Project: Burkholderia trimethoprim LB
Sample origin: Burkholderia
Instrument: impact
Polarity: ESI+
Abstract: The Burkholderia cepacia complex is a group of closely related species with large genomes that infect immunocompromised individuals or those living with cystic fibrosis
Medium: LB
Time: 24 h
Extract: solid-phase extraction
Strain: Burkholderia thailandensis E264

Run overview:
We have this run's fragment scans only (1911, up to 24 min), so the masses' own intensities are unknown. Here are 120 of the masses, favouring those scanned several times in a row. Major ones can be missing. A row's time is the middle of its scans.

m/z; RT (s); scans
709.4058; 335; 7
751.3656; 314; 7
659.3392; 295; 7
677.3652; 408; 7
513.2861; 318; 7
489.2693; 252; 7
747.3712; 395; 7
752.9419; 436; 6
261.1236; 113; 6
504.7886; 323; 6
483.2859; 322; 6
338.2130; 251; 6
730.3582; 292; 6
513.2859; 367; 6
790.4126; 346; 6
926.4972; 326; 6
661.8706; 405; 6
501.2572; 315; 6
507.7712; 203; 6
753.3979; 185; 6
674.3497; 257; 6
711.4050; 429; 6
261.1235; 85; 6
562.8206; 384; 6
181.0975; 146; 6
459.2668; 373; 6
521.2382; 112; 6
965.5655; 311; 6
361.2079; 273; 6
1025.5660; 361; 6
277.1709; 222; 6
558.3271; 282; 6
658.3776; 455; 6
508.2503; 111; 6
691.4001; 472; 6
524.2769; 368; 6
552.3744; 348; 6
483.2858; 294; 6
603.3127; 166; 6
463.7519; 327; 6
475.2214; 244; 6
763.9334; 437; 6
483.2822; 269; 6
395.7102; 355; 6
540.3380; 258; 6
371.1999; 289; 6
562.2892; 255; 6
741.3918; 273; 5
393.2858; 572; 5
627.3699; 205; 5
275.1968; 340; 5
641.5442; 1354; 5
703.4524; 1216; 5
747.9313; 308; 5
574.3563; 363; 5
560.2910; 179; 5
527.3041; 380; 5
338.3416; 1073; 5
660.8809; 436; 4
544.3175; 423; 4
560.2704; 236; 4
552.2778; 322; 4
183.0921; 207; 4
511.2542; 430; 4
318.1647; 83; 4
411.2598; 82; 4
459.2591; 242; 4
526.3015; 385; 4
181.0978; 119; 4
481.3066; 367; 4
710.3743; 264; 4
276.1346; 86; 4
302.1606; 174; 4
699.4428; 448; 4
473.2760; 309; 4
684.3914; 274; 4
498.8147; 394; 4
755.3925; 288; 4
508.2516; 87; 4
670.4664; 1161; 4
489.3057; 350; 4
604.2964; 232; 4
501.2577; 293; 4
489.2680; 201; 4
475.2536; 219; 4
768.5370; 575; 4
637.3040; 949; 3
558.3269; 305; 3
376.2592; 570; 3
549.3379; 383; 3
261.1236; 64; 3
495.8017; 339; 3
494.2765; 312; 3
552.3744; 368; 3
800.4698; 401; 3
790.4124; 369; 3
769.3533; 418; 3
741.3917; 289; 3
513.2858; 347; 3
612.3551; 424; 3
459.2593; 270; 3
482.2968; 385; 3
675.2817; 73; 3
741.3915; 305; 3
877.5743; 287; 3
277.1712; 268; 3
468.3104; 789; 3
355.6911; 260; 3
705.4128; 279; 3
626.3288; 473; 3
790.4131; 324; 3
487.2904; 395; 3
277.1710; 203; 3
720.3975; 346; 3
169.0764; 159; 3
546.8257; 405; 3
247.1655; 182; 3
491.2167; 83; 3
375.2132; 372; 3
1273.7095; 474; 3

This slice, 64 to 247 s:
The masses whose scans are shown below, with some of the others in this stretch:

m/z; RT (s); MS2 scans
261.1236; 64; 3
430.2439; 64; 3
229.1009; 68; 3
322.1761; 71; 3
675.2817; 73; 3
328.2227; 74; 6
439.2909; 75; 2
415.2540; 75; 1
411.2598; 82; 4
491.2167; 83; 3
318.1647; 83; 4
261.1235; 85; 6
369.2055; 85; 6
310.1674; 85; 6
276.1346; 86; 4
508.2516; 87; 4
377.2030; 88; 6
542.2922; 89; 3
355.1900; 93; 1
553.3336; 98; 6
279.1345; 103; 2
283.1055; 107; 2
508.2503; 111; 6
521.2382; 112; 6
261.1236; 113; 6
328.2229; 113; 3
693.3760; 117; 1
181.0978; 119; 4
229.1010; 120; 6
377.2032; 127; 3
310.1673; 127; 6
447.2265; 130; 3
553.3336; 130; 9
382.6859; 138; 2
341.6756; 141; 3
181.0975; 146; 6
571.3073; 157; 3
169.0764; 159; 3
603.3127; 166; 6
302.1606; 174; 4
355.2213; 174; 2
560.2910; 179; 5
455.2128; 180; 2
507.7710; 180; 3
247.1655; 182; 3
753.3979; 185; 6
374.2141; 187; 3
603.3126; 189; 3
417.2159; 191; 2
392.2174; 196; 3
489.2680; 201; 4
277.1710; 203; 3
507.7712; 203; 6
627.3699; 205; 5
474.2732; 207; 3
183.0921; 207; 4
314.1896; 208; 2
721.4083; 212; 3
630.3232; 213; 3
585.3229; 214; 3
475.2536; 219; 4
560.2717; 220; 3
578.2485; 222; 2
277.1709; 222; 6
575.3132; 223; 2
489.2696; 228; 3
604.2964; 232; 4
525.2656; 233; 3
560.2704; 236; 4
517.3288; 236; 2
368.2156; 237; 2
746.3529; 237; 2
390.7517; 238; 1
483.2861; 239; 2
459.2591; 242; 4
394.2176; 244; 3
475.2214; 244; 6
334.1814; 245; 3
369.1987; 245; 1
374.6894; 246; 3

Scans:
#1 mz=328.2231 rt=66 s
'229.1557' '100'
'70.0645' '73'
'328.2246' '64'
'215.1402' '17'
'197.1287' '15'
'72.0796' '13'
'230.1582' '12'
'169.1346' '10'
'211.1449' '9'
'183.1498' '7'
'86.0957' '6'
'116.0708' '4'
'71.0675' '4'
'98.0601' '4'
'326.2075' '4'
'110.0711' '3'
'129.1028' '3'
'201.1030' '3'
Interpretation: Tentatively Diprotin B, CC(C)CC(NC(=O)C1CCCN1C(=O)C(N)C(C)C)C(=O)O or a related isomer (C16H29N3O4, [M+H]+). Confidence 0.52.
Candidates for C16H29N3O4 [M+H]+, with the chance of each: Diprotin B, CC(C)CC(NC(=O)C1CCCN1C(=O)C(N)C(C)C)C(=O)O (0.30) | CCC(C)C(NC(=O)C1CCCN1C(=O)C(N)C(C)C)C(=O)O (0.11) | something else (0.59)
Peak assignments: m/z 70.0645 C4H8N+ | m/z 86.0957 C5H12N+ | m/z 116.0708 C5H10NO2+ | m/z 169.1346 C9H17N2O+ | m/z 197.1287 C10H17N2O2+ | m/z 211.1449 C11H19N2O2+ | m/z 215.1402 C10H19N2O3+ | m/z 328.2246 C16H30N3O4+ precursor

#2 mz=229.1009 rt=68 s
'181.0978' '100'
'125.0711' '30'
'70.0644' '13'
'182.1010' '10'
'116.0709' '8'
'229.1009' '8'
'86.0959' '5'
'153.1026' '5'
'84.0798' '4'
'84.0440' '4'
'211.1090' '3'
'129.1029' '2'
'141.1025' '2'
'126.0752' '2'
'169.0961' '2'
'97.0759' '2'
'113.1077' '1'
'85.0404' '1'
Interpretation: Tentatively cyclo(methionylpropyl), CSCCC1NC(=O)C2CCCN2C1=O or a related isomer (C10H16N2O2S, [M+H]+). Confidence 0.59.
Peak assignments: m/z 70.0644 C4H8N+ | m/z 86.0959 C5H12N+ | m/z 116.0709 C5H10NO2+ | m/z 125.0711 C6H9N2O+ | m/z 153.1026 C8H13N2O+ | m/z 181.0978 C9H13N2O2+ | m/z 229.1009 C10H17N2O2S+ precursor

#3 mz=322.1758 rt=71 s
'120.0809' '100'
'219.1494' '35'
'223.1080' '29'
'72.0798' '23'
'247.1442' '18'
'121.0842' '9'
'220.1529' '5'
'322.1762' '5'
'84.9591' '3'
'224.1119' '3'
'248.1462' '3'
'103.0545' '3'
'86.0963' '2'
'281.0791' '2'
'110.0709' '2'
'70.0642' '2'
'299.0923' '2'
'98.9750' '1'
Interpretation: [M+H]+ of C16H23N3O4; probably Val-Phe-Gly, CC(C)C(N)C(=O)NC(Cc1ccccc1)C(=O)NCC(=O)O or a near isomer. Confidence 0.78.
Peak assignments: m/z 219.1494 C13H19N2O+ | m/z 223.1080 C11H15N2O3+ | m/z 247.1442 C14H19N2O2+ | m/z 322.1762 C16H24N3O4+ precursor

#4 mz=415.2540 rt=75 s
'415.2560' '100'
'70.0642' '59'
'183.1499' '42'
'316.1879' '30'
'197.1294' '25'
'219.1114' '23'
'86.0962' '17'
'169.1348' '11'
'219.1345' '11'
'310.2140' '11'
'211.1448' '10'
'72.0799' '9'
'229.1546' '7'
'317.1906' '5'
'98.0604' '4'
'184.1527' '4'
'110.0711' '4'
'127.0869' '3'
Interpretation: C19H35N4O6+; most likely C19H34N4O6 as [M+H]+. No structure assigned. Confidence 0.98.
Candidates for C19H34N4O6 [M+H]+, with the chance of each: CC(C)CC(NC(=O)C1CCCN1C(=O)C(N)C(C)C)C(=O)NC(CO)C(=O)O (in silico) (0.08) | CCC(C)C(NC(=O)C1CCCN1C(=O)C(N)C(C)C)C(=O)NC(CO)C(=O)O (in silico) (0.06) | something else (0.86)
Peak assignments: m/z 72.0799 C4H10N+ | m/z 86.0962 C5H12N+ | m/z 98.0604 C5H8NO+ | m/z 110.0711 C5H8N3+ | m/z 127.0869 C6H11N2O+ | m/z 169.1348 C9H17N2O+ | m/z 197.1294 C10H17N2O2+ | m/z 211.1448 C11H19N2O2+ | m/z 219.1345 C9H19N2O4+ | m/z 310.2140 C16H28N3O3+ | m/z 316.1879 C14H26N3O5+ | m/z 415.2560 C19H35N4O6+ precursor

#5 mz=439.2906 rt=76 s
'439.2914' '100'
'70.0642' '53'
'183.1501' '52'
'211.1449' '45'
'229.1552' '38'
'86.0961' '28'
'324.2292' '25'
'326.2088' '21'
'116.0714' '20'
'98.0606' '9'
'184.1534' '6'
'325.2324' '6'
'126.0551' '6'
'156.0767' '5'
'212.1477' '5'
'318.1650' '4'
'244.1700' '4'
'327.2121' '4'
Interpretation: C22H39N4O5+; most likely C22H38N4O5 as [M+H]+. No structure assigned. Confidence 0.96.
Candidates for C22H38N4O5 [M+H]+, with the chance of each: CC(C)CC(N)C(=O)N1CCCC1C(=O)NC(CC(C)C)C(=O)N1CCCC1C(=O)O (in silico) (0.07) | CCC(C)C(N)C(=O)N1CCCC1C(=O)NC(CC(C)C)C(=O)N1CCCC1C(=O)O (in silico) (0.04) | CCC(C)C(NC(=O)C1CCCN1C(=O)C(N)CC(C)C)C(=O)N1CCCC1C(=O)O (in silico) (0.03) | something else (0.86)
Peak assignments: m/z 86.0961 C5H12N+ | m/z 98.0606 C5H8NO+ | m/z 116.0714 C5H10NO2+ | m/z 126.0551 C6H8NO2+ | m/z 156.0767 C6H10N3O2+ | m/z 211.1449 C11H19N2O2+ | m/z 244.1700 C16H22NO+ | m/z 324.2292 C17H30N3O3+ | m/z 326.2088 C16H28N3O4+ | m/z 439.2914 C22H39N4O5+ precursor

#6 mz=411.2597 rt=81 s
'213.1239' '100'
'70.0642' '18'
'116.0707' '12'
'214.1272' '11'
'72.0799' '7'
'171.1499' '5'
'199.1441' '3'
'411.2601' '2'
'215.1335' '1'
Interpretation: [M+H]+ of C20H34N4O5; probably CC(C)C(N)C(=O)NC(C(=O)N1CCCC1C(=O)N1CCCC1C(=O)O)C(C)C or a near isomer. Confidence 0.76.
Peak assignments: m/z 72.0799 C4H10N+ | m/z 116.0707 C5H10NO2+ | m/z 171.1499 C9H19N2O+ | m/z 213.1239 C10H17N2O3+ | m/z 411.2601 C20H35N4O5+ precursor

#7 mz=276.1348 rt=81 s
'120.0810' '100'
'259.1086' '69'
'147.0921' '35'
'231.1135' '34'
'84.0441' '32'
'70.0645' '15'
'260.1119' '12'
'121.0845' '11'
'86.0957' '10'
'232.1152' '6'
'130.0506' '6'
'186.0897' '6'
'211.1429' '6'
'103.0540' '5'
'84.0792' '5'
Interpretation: [M+H]+ of C14H17N3O3; probably Cyclo(S-Phe-S-Gln), NC(=O)CCC1NC(=O)C(Cc2ccccc2)NC1=O or a near isomer. Confidence 0.70.
Peak assignments: m/z 70.0645 C4H8N+ | m/z 84.0441 C4H6NO+ | m/z 86.0957 C5H12N+ | m/z 103.0540 C8H7+ | m/z 130.0506 C5H8NO3+ | m/z 147.0921 C9H11N2+ | m/z 231.1135 C13H15N2O2+ | m/z 259.1086 C14H15N2O3+

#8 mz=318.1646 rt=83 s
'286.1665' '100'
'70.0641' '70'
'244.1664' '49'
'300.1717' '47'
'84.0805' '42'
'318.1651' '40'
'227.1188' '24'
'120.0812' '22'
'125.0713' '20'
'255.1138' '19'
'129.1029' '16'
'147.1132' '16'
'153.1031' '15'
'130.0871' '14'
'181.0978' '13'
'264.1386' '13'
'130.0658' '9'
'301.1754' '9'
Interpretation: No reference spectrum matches. No formula scored well. By mass alone: 153.1031 C8H13N2O+, 130.0871 C6H12NO2+, 130.0658 C9H8N+, 129.1029 C6H13N2O+, 84.0805 C5H10N+. Often a marker: 84.0805 (lysine or pipecolate immonium); isomers are possible.

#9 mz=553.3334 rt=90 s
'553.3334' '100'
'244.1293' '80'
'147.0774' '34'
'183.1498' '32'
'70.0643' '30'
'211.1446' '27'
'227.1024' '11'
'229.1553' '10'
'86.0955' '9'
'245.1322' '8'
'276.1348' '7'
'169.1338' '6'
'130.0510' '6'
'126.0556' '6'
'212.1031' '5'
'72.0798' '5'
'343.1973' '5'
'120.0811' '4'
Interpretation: Tentatively CC(C)CC(N)C(=O)N1CCCC1C(=O)NC(C(=O)N1CCCC1C(=O)NC(CCC(N)=O)C(=O)O)C(C)C or a related isomer (C26H44N6O7, [M+H]+). Confidence 0.53.
Peak assignments: m/z 70.0643 C4H8N+ | m/z 126.0556 C6H8NO2+ | m/z 130.0510 C5H8NO3+ | m/z 147.0774 C5H11N2O3+ | m/z 169.1338 C9H17N2O+ | m/z 211.1446 C11H19N2O2+ | m/z 212.1031 C9H14N3O3+ | m/z 227.1024 C10H15N2O4+ | m/z 244.1293 C10H18N3O4+ | m/z 276.1348 C14H18N3O3+ | m/z 343.1973 C15H27N4O5+ | m/z 553.3334 C26H45N6O7+ precursor

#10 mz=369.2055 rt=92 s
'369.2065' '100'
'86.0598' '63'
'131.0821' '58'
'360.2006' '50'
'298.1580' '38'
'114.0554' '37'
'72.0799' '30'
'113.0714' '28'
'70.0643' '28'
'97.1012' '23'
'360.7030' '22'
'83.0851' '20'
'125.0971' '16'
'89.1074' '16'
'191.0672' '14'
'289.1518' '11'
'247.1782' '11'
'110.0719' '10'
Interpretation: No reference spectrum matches. No formula scored well. By mass alone: 125.0971 C8H13O+, 114.0554 C5H8NO2+, 113.0714 C5H9N2O+, 97.1012 C7H13+, 89.1074 C4H13N2+, 86.0598 C4H8NO+, 83.0851 C6H11+, 72.0799 C4H10N+, 70.0643 C4H8N+. Often a marker: 70.0643 (proline immonium); isomers are possible.

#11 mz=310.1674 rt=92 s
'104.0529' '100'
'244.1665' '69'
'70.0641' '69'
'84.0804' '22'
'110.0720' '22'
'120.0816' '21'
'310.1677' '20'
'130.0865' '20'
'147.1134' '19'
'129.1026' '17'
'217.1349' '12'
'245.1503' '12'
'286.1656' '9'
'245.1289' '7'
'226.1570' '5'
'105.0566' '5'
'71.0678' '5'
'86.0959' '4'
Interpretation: Composition C16H24NO5+; not identified further. May be an in-source fragment.

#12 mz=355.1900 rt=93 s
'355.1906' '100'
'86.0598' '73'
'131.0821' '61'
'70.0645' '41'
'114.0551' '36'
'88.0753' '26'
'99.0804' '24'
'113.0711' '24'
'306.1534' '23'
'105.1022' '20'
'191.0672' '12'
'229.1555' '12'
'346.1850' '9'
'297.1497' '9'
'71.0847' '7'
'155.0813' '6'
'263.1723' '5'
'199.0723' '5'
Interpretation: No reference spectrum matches. No formula scored well. By mass alone: 114.0551 C5H8NO2+, 113.0711 C5H9N2O+, 105.1022 C4H13N2O+, 88.0753 C4H10NO+, 86.0598 C4H8NO+, 71.0847 C5H11+, 70.0645 C4H8N+. Often a marker: 70.0645 (proline immonium); isomers are possible.

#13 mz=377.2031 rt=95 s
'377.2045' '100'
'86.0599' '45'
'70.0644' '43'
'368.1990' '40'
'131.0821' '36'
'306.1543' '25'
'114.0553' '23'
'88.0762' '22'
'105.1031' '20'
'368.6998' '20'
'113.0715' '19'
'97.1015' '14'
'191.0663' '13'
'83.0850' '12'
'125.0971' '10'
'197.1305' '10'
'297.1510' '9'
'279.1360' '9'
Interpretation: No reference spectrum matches. No formula scored well. By mass alone: 125.0971 C8H13O+, 114.0553 C5H8NO2+, 113.0715 C5H9N2O+, 105.1031 C4H13N2O+, 97.1015 C7H13+, 88.0762 C4H10NO+, 86.0599 C4H8NO+, 83.0850 C6H11+, 70.0644 C4H8N+. Often a marker: 70.0644 (proline immonium); isomers are possible.

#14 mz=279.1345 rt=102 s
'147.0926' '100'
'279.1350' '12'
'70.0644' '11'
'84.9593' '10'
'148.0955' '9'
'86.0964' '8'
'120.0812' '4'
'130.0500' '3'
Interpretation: Likely alpha-ribazole, Cc1cc2ncn(C3OC(CO)C(O)C3O)c2cc1C (C14H18N2O4, [M+H]+). Confidence 0.81.
Candidates for C14H18N2O4 [M+H]+, with the chance of each: alpha-ribazole, Cc1cc2ncn(C3OC(CO)C(O)C3O)c2cc1C (0.81) | something else (0.19)
Peak assignments: m/z 70.0644 C4H8N+ | m/z 86.0964 C5H12N+ | m/z 147.0926 C9H11N2+ | m/z 279.1350 C14H19N2O4+ precursor

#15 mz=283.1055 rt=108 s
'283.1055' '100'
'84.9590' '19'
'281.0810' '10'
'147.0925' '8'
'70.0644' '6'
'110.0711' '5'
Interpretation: Tentative composition C11H15N4O5+. May be an in-source fragment.

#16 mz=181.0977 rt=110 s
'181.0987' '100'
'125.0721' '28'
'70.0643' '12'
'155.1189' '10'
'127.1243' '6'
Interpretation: Tentative composition C9H13N2O2+. May be an in-source fragment. Confidence 0.90.
Peak assignments: m/z 70.0643 C4H8N+ | m/z 125.0721 C6H9N2O+ | m/z 181.0987 C9H13N2O2+ precursor

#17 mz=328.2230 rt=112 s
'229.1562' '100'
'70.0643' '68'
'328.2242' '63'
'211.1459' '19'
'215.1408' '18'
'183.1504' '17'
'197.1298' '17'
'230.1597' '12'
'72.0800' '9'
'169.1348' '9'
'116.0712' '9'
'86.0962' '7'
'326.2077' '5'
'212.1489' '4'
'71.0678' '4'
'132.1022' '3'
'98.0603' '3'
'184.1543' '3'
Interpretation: Tentatively Diprotin B, CC(C)CC(NC(=O)C1CCCN1C(=O)C(N)C(C)C)C(=O)O or a related isomer (C16H29N3O4, [M+H]+). Confidence 0.52.
Candidates for C16H29N3O4 [M+H]+, with the chance of each: Diprotin B, CC(C)CC(NC(=O)C1CCCN1C(=O)C(N)C(C)C)C(=O)O (0.30) | CCC(C)C(NC(=O)C1CCCN1C(=O)C(N)C(C)C)C(=O)O (0.11) | something else (0.59)
Peak assignments: m/z 70.0643 C4H8N+ | m/z 72.0800 C4H10N+ | m/z 86.0962 C5H12N+ | m/z 116.0712 C5H10NO2+ | m/z 169.1348 C9H17N2O+ | m/z 197.1298 C10H17N2O2+ | m/z 211.1459 C11H19N2O2+ | m/z 215.1408 C10H19N2O3+ | m/z 328.2242 C16H30N3O4+ precursor

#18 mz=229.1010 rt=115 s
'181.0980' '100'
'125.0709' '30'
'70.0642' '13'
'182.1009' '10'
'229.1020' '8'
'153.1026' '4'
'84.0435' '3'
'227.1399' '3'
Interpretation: Tentatively cyclo(methionylpropyl), CSCCC1NC(=O)C2CCCN2C1=O or a related isomer (C10H16N2O2S, [M+H]+). Confidence 0.60.
Peak assignments: m/z 70.0642 C4H8N+ | m/z 125.0709 C6H9N2O+ | m/z 153.1026 C8H13N2O+ | m/z 181.0980 C9H13N2O2+ | m/z 229.1020 C10H17N2O2S+ precursor

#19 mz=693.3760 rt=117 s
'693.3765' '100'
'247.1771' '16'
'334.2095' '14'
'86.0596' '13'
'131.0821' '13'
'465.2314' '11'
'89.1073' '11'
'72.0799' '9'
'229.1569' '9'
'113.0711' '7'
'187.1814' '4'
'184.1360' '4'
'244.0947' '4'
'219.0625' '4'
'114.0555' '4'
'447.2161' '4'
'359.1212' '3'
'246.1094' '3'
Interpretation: Tentative composition C28H53N8O12+. Confidence 0.74.
Peak assignments: m/z 72.0799 C4H10N+ | m/z 86.0596 C4H8NO+ | m/z 89.1073 C4H13N2+ | m/z 113.0711 C5H9N2O+ | m/z 114.0555 C5H8NO2+ | m/z 131.0821 C5H11N2O2+ | m/z 187.1814 C10H23N2O+ | m/z 247.1771 C10H23N4O3+ | m/z 334.2095 C13H28N5O5+ | m/z 447.2161 C12H31N8O10+ | m/z 693.3765 C28H53N8O12+ precursor

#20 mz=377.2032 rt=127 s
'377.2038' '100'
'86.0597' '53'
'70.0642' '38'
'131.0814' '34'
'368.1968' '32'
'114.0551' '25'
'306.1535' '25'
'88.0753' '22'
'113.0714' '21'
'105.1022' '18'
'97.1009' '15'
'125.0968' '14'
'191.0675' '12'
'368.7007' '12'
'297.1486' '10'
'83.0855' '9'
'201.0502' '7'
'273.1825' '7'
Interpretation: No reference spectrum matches. No formula scored well. By mass alone: 131.0814 C5H11N2O2+, 125.0968 C8H13O+, 114.0551 C5H8NO2+, 113.0714 C5H9N2O+, 105.1022 C4H13N2O+, 97.1009 C7H13+, 88.0753 C4H10NO+, 86.0597 C4H8NO+, 83.0855 C6H11+.

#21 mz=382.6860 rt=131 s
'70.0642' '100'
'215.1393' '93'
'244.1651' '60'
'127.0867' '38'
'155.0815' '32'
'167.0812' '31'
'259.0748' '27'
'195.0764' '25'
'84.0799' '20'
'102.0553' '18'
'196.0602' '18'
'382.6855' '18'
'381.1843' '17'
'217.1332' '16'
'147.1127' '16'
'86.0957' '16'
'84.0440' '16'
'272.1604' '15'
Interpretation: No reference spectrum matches. No formula scored well. By mass alone: 147.1127 C6H15N2O2+, 102.0553 C4H8NO2+, 86.0957 C5H12N+, 84.0799 C5H10N+, 84.0440 C4H6NO+. Often a marker: 86.0957 (leucine or isoleucine immonium), 84.0799 (lysine or pipecolate immonium), 84.0440 (glutamate or glutamine fragment); isomers are possible.

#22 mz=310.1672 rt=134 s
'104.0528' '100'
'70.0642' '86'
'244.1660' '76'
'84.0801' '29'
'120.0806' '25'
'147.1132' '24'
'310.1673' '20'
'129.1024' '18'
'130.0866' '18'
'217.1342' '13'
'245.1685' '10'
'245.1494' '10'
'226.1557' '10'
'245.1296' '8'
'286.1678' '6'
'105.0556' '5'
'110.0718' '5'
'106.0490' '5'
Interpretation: Composition C16H24NO5+; not identified further. May be an in-source fragment.

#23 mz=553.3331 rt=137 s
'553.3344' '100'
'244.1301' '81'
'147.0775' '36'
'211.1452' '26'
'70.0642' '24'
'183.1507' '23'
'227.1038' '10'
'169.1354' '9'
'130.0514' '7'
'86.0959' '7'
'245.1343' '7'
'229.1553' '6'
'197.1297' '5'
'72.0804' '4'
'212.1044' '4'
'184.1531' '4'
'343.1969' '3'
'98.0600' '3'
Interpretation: Tentatively CC(C)CC(N)C(=O)N1CCCC1C(=O)NC(C(=O)N1CCCC1C(=O)NC(CCC(N)=O)C(=O)O)C(C)C or a related isomer (C26H44N6O7, [M+H]+). Confidence 0.54.
Peak assignments: m/z 72.0804 C4H10N+ | m/z 86.0959 C5H12N+ | m/z 147.0775 C5H11N2O3+ | m/z 197.1297 C10H17N2O2+ | m/z 211.1452 C11H19N2O2+ | m/z 212.1044 C9H14N3O3+ | m/z 244.1301 C10H18N3O4+ | m/z 343.1969 C15H27N4O5+ | m/z 553.3344 C26H45N6O7+ precursor

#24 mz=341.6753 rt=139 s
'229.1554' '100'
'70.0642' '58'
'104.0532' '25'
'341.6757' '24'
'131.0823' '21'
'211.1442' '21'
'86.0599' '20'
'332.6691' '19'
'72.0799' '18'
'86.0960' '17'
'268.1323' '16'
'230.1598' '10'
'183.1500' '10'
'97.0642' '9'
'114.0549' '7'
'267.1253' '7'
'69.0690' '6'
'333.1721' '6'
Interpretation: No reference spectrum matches. No formula scored well. By mass alone: 114.0549 C5H8NO2+, 86.0960 C5H12N+, 86.0599 C4H8NO+, 72.0799 C4H10N+, 69.0690 C5H9+. Often a marker: 86.0960 (leucine or isoleucine immonium); isomers are possible.

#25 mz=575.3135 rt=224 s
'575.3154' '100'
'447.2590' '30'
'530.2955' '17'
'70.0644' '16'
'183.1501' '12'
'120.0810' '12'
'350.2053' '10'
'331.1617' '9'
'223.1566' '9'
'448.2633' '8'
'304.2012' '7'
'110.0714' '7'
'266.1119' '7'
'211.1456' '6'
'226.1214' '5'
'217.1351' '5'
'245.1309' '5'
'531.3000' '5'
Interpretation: C26H44N6NaO7+; most likely C26H44N6O7 as [M+Na]+. No structure assigned. Confidence 0.92.
Candidates for C26H44N6O7 [M+Na]+, with the chance of each: CC(C)CC(N)C(=O)N1CCCC1C(=O)NC(C(=O)N1CCCC1C(=O)NC(CCC(N)=O)C(=O)O)C(C)C (0.28) | CCC(C)C(N)C(=O)N1CCCC1C(=O)NC(C(=O)N1CCCC1C(=O)NC(CCC(N)=O)C(=O)O)C(C)C (in silico) (0.05) | something else (0.67)
Peak assignments: m/z 70.0644 C4H8N+ | m/z 110.0714 C5H8N3+ | m/z 217.1351 C13H17N2O+ | m/z 223.1566 C11H19N4O+ | m/z 226.1214 C13H17NNaO+ | m/z 266.1119 C10H17N3NaO4+ | m/z 530.2955 C25H41N5NaO6+ | m/z 575.3154 C26H44N6NaO7+ precursor

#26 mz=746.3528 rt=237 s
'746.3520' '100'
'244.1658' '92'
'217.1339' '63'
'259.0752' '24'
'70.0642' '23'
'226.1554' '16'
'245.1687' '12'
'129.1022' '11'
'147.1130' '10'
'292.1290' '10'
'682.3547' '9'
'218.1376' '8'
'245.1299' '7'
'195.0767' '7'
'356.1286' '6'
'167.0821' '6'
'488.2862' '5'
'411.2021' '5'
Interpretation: C35H52N7O9S+; most likely C35H51N7O9S as [M+H]+. No structure assigned. Confidence 0.88. Likely class: Polypeptides.
Candidates for C35H51N7O9S [M+H]+, with the chance of each: CS(=O)CCC(NC(=O)C1CCC(=O)N1)C(=O)N1CCCC1C(=O)NC(Cc1ccccc1)C(=O)N1CCCC1C(=O)NC(CCCCN)C(=O)O (in silico) (0.20) | something else (0.80)
Peak assignments: m/z 129.1022 C6H13N2O+ | m/z 147.1130 C6H15N2O2+ | m/z 167.0821 C8H11N2O2+ | m/z 195.0767 C9H11N2O3+ | m/z 217.1339 C13H17N2O+ | m/z 226.1554 C11H20N3O2+ | m/z 244.1658 C11H22N3O3+ | m/z 245.1299 C14H17N2O2+ | m/z 292.1290 C14H18N3O4+ | m/z 682.3547 C34H48N7O8+ | m/z 746.3520 C35H52N7O9S+ precursor

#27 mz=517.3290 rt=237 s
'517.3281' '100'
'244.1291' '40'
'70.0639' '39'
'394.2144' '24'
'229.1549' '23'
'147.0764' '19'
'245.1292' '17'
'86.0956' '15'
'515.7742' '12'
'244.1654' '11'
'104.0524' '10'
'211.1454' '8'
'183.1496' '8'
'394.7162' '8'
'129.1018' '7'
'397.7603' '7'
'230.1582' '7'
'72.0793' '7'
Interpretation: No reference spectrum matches. No formula scored well. By mass alone: 147.0764 C5H11N2O3+, 86.0956 C5H12N+. Often a marker: 86.0956 (leucine or isoleucine immonium); isomers are possible.

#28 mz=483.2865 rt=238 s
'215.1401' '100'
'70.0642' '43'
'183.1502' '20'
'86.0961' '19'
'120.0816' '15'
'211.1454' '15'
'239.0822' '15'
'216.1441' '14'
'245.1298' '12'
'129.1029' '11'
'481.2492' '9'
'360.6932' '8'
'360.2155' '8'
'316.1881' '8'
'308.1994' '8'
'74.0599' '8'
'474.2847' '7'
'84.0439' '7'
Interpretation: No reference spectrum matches. No formula scored well. By mass alone: 129.1029 C6H13N2O+, 86.0961 C5H12N+, 84.0439 C4H6NO+, 74.0599 C3H8NO+. Often a marker: 86.0961 (leucine or isoleucine immonium); isomers are possible.

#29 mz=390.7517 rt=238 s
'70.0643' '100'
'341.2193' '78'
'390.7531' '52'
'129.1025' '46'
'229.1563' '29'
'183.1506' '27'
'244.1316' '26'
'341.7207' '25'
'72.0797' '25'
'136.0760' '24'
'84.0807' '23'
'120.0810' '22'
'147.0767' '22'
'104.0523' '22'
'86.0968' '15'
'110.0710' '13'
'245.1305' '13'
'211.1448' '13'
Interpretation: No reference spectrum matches. No formula scored well. By mass alone: 147.0767 C5H11N2O3+, 110.0710 C5H8N3+, 86.0968 C5H12N+, 84.0807 C5H10N+, 70.0643 C4H8N+. Often a marker: 86.0968 (leucine or isoleucine immonium), 84.0807 (lysine or pipecolate immonium), 70.0643 (proline immonium); isomers are possible.

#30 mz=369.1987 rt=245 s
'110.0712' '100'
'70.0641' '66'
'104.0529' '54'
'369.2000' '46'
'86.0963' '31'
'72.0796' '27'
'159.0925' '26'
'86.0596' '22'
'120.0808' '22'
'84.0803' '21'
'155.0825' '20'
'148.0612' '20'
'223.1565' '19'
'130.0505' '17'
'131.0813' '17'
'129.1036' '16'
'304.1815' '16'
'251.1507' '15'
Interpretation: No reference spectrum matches. No formula scored well. By mass alone: 131.0813 C5H11N2O2+, 130.0505 C5H8NO3+, 110.0712 C5H8N3+, 86.0963 C5H12N+, 86.0596 C4H8NO+, 84.0803 C5H10N+. Often a marker: 110.0712 (histidine immonium), 86.0963 (leucine or isoleucine immonium), 84.0803 (lysine or pipecolate immonium); isomers are possible.

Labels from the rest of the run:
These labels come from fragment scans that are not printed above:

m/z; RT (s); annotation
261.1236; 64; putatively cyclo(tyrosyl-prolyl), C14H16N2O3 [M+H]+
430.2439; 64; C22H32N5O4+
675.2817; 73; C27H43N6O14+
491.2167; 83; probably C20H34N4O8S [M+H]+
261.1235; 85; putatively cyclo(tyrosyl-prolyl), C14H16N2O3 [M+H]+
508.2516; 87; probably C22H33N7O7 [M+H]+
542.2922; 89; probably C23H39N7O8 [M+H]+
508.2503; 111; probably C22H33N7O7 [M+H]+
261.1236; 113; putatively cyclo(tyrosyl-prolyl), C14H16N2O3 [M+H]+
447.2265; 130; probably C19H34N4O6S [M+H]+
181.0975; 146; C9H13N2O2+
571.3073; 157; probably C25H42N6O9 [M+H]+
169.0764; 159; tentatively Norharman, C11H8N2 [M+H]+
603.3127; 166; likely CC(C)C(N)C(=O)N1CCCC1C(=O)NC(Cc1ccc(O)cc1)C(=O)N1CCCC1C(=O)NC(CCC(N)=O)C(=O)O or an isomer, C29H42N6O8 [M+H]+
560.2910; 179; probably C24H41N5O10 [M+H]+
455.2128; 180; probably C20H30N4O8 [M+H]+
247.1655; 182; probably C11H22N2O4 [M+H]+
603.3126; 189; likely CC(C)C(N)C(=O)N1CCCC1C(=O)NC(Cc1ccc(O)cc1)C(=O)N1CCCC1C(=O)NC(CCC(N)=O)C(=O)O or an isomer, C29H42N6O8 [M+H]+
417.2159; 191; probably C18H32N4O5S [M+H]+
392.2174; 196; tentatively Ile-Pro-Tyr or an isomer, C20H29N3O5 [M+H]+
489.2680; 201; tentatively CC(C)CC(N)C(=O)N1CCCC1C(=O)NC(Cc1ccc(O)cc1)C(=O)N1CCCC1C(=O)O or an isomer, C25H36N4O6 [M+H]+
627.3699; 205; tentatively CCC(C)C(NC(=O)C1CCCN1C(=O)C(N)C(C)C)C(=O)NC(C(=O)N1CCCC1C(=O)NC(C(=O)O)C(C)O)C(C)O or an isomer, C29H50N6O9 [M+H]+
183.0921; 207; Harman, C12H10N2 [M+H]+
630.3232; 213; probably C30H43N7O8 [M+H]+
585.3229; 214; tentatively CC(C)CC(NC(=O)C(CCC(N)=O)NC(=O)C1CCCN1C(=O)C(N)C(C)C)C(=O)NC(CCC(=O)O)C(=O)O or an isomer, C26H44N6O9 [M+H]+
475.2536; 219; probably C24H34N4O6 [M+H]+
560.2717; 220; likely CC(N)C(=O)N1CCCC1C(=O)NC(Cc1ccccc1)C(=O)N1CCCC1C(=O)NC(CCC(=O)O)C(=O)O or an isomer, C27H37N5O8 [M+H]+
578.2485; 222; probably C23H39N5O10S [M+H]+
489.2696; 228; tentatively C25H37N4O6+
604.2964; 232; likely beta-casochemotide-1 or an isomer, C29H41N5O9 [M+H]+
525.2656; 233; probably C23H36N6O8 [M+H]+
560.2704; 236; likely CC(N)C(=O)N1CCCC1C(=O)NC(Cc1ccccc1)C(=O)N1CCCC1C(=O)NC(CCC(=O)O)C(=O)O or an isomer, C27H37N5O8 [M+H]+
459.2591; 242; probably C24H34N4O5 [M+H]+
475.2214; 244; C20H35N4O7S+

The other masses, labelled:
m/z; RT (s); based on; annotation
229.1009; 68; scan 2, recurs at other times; tentatively cyclo(methionylpropyl) or an isomer, C10H16N2O2S [M+H]+ (perhaps background, or a peak's tail)
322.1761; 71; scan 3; likely Val-Phe-Gly or an isomer, C16H23N3O4 [M+H]+
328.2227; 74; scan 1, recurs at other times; tentatively Diprotin B or an isomer, C16H29N3O4 [M+H]+ (perhaps background, or a peak's tail)
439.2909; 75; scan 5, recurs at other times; probably C22H38N4O5 [M+H]+ (perhaps background, or a peak's tail)
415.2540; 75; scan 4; probably C19H34N4O6 [M+H]+
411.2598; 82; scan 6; likely CC(C)C(N)C(=O)NC(C(=O)N1CCCC1C(=O)N1CCCC1C(=O)O)C(C)C or an isomer, C20H34N4O5 [M+H]+
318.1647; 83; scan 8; unassigned
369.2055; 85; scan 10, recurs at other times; unassigned (perhaps background, or a peak's tail)
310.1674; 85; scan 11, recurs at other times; probably C16H24NO5+ (perhaps background, or a peak's tail)
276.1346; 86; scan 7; likely Cyclo(S-Phe-S-Gln) or an isomer, C14H17N3O3 [M+H]+
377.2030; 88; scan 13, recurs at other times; unassigned (perhaps background, or a peak's tail)
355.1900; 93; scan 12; unassigned
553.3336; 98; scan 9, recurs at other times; tentatively CC(C)CC(N)C(=O)N1CCCC1C(=O)NC(C(=O)N1CCCC1C(=O)NC(CCC(N)=O)C(=O)O)C(C)C or an isomer, C26H44N6O7 [M+H]+ (perhaps background, or a peak's tail)
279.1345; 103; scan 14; likely alpha-ribazole, C14H18N2O4 [M+H]+
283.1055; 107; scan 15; tentatively C11H15N4O5+
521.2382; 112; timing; probably [2M+H]+ of the molecule that gives 261.1236 (putatively cyclo(tyrosyl-prolyl))
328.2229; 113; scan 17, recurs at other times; tentatively Diprotin B or an isomer, C16H29N3O4 [M+H]+ (perhaps background, or a peak's tail)
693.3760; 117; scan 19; tentatively C28H53N8O12+
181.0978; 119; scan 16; tentatively C9H13N2O2+
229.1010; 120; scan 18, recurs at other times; tentatively cyclo(methionylpropyl) or an isomer, C10H16N2O2S [M+H]+ (perhaps background, or a peak's tail)
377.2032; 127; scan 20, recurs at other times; unassigned (perhaps background, or a peak's tail)
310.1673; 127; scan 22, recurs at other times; probably C16H24NO5+ (perhaps background, or a peak's tail)
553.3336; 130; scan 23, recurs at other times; tentatively CC(C)CC(N)C(=O)N1CCCC1C(=O)NC(C(=O)N1CCCC1C(=O)NC(CCC(N)=O)C(=O)O)C(C)C or an isomer, C26H44N6O7 [M+H]+ (perhaps background, or a peak's tail)
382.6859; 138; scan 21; unassigned
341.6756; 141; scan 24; unassigned
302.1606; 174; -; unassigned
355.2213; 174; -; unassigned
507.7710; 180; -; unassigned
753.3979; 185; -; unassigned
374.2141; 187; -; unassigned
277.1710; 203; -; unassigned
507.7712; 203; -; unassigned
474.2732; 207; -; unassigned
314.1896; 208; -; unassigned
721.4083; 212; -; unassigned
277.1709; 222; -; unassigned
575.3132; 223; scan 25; probably C26H44N6O7 [M+Na]+
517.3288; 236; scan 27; unassigned
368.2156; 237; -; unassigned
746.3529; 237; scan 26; probably C35H51N7O9S [M+H]+
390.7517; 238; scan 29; unassigned
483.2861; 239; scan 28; unassigned
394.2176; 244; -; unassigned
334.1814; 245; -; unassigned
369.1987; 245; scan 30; unassigned
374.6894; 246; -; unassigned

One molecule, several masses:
- At 113 s, 2 masses probably come from one molecule, putatively cyclo(tyrosyl-prolyl) (C14H16N2O3): 261.1236 [M+H]+ and 521.2382 [2M+H]+.